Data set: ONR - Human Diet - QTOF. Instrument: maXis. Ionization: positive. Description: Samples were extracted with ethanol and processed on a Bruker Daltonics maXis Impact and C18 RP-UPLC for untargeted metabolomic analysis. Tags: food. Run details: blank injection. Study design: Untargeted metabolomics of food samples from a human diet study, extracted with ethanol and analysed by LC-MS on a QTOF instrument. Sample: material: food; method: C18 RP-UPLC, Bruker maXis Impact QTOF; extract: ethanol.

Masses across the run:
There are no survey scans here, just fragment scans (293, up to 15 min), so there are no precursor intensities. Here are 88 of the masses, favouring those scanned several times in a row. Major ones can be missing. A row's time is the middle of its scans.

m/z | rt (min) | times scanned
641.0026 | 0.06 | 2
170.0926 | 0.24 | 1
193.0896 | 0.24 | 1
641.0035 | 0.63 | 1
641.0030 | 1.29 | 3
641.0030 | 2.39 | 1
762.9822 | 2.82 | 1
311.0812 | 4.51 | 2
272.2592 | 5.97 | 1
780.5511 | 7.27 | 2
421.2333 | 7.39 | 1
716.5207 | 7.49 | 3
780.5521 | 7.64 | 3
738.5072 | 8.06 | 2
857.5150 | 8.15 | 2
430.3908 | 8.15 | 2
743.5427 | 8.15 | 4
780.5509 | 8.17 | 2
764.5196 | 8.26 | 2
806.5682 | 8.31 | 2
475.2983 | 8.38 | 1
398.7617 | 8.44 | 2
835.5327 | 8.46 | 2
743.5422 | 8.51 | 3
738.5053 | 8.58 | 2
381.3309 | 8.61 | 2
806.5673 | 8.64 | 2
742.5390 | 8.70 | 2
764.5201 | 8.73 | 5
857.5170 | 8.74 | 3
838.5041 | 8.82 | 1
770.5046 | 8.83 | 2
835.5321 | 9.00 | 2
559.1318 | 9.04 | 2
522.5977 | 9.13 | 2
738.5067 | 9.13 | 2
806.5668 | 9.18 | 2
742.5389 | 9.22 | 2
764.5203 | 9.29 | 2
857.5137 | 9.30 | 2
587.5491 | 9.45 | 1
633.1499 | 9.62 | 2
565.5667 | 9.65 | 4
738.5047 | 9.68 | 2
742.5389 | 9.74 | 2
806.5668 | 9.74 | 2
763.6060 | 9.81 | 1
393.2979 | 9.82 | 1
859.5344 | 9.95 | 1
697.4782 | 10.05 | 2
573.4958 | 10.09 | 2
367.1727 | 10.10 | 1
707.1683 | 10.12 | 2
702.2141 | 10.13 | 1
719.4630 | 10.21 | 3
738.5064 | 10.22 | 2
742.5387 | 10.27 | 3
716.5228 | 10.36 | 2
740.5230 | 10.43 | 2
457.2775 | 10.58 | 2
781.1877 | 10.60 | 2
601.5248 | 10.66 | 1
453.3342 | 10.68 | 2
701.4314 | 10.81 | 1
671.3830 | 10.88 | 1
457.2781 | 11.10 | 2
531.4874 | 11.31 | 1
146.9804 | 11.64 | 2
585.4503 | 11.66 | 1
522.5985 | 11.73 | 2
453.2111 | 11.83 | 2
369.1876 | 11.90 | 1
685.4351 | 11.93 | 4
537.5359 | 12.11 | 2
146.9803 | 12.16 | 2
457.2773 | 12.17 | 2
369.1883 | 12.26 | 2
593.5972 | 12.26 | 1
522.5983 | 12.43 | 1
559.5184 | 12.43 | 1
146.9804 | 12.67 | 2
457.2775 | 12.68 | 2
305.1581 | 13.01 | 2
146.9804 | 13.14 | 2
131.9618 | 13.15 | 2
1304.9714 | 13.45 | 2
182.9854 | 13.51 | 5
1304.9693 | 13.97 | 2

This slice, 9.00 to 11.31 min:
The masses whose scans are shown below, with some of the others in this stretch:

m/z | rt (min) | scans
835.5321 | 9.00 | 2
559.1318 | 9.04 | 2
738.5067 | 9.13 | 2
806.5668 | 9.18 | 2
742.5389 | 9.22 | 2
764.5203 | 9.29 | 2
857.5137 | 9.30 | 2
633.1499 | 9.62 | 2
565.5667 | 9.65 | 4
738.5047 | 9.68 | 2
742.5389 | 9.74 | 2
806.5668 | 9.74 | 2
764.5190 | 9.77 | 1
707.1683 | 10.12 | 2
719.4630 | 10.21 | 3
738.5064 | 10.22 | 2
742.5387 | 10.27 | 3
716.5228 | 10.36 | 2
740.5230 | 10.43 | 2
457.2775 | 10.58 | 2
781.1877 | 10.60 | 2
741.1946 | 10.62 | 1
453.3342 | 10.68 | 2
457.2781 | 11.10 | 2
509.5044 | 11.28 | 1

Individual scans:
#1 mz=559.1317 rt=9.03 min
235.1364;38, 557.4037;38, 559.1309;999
Reads as siloxane background ion. This scan alone may not settle the call.

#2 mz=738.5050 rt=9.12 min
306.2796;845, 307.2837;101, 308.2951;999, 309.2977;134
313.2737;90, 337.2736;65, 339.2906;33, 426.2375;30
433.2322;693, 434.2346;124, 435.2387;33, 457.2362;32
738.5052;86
Likely LNAPE 16:0/N-18:2, CCCCCC=CCC=CCCCCCCCC(=O)NCCOP(=O)(O)OCC(O)COC(=O)CCCCCCCCCCCCCCC or a close isomer (C39H74NO8P, [M+Na]+). Likely class: Glycerophospholipids.
Peak assignments:
738.5052 C39H74NNaO8P+ precursor
433.2322 C19H39NaO7P+
337.2736 C21H37O3+
313.2737 C19H37O3+
308.2951 C20H38NO+
306.2796 C20H36NO+

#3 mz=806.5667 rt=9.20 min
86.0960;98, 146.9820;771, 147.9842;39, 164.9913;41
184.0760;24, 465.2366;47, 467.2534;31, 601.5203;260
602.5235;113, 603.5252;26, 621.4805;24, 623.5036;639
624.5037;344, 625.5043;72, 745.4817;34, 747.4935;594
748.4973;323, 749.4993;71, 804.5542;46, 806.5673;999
Tentative composition C44H82NNaO8P+. Likely class: Glycerophospholipids.
Peak assignments:
806.5673 C44H82NNaO8P+ precursor
747.4935 C41H73NaO8P+
601.5203 C39H69O4+
465.2366 C23H39NaO6P+
146.9820 C2H5NaO4P+
86.0960 C5H12N+

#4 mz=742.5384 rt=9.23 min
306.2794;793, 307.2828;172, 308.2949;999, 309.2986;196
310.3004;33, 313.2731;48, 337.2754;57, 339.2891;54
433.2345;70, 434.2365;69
Tentative composition C41H77NO8P+. Likely class: Glycerophospholipids.
Peak assignments:
433.2345 C21H38O7P+
339.2891 C21H39O3+
313.2731 C19H37O3+
308.2949 C20H38NO+
306.2794 C20H36NO+

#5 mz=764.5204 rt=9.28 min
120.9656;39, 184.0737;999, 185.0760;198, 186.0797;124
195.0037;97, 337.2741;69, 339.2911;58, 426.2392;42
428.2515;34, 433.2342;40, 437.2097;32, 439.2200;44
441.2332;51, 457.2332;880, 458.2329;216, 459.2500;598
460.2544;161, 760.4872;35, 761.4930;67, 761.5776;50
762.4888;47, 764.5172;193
Tentative composition C41H76NNaO8P+. Likely class: Glycerophospholipids. This scan alone may not settle the call.
Peak assignments:
764.5172 C41H76NNaO8P+ precursor
457.2332 C21H39NaO7P+
337.2741 C21H37O3+
195.0037 C3H9NaO6P+

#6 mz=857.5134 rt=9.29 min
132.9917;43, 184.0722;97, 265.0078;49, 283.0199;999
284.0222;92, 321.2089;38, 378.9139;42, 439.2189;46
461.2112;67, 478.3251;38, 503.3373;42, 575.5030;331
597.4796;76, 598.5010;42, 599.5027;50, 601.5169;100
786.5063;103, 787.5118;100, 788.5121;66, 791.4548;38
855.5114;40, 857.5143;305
Likely formula C43H79O13P ([M+Na]+, ion C43H79NaO13P+). Likely class: Glycerophospholipids.
Peak assignments:
786.5063 C42H75O11P+•
503.3373 C30H47O6+
283.0199 C6H13NaO9P+
265.0078 C6H11NaO8P+

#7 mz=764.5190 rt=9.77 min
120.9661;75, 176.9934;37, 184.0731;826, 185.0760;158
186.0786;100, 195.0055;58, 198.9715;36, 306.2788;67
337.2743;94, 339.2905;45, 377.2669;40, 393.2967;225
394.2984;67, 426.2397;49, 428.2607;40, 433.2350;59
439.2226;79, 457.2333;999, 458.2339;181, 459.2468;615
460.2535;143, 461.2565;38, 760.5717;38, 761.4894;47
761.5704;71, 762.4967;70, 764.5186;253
The ion is best explained as C43H75NO8P+.
Peak assignments:
764.5186 C43H75NO8P+ precursor
457.2333 C23H38O7P+
433.2350 C21H38O7P+
426.2397 C22H37NO5P+
339.2905 C21H39O3+
337.2743 C21H37O3+
306.2788 C20H36NO+
195.0055 C5H8O6P+
184.0731 C5H15NO4P+

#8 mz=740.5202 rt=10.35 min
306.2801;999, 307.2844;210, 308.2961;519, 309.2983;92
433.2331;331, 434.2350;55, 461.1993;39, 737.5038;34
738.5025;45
Tentative composition C39H76NNaO8P+.
Peak assignments:
433.2331 C19H39NaO7P+
308.2961 C20H38NO+
306.2801 C20H36NO+

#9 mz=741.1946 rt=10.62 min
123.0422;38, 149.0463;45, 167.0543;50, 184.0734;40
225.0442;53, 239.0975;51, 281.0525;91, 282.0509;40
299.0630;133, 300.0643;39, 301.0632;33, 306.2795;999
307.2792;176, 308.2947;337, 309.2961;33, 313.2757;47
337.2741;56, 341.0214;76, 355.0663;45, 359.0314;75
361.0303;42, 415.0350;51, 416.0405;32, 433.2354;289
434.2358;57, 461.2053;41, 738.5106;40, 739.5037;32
Reads as siloxane background ion.

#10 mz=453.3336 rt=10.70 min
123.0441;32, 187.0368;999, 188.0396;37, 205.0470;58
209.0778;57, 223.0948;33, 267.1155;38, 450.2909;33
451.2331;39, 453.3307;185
Tentative composition C28H46NaO3+. This ion alone may not settle the call.
Peak assignments:
453.3307 C28H46NaO3+ precursor
187.0368 C9H8NaO3+

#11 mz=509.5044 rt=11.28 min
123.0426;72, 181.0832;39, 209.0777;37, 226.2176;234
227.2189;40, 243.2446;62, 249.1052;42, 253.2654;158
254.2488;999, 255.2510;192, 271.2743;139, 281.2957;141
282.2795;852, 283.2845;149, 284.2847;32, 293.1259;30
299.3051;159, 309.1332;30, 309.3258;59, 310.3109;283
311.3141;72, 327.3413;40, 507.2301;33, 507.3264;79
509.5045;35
Likely formula C32H64N2O2 ([M+H]+, ion C32H65N2O2+). Likely class: Fatty Acyls.
Possible structures for C32H64N2O2 [M+H]+ (probability):
0.50 N-[2-(tetradecanoylamino)ethyl]hexadecanamide, CCCCCCCCCCCCCCCC(=O)NCCNC(=O)CCCCCCCCCCCCC
0.50 something else
Peak assignments:
509.5045 C32H65N2O2+ precursor
310.3109 C20H40NO+
309.3258 C20H41N2+
299.3051 C18H39N2O+
282.2795 C18H36NO+
281.2957 C18H37N2+
271.2743 C16H35N2O+
254.2488 C16H32NO+
226.2176 C14H28NO+

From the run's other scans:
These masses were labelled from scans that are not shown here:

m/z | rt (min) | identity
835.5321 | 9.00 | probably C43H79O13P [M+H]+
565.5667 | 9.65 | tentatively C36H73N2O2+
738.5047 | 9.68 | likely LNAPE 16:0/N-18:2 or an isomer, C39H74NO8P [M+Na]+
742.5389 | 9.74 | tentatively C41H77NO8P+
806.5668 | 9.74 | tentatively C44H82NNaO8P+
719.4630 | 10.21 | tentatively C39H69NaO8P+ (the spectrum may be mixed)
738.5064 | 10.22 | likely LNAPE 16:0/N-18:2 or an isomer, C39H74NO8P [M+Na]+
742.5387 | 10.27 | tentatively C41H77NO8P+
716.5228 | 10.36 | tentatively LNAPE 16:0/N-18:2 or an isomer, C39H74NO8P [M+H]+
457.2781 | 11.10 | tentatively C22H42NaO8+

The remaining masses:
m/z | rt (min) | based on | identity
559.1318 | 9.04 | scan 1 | probably a siloxane background ion
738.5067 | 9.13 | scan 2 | likely LNAPE 16:0/N-18:2 or an isomer, C39H74NO8P [M+Na]+
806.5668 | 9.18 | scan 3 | tentatively C44H82NNaO8P+
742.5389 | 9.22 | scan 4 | tentatively C41H77NO8P+
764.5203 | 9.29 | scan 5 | tentatively C41H76NNaO8P+
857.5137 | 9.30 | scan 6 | probably C43H79O13P [M+Na]+
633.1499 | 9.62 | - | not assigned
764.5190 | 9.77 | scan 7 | C43H75NO8P+
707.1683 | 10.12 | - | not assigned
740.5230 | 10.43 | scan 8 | tentatively C39H76NNaO8P+
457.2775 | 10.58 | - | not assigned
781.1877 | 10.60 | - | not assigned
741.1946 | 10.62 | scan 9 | probably a siloxane background ion
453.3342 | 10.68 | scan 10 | tentatively C28H46NaO3+
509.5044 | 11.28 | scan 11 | probably C32H64N2O2 [M+H]+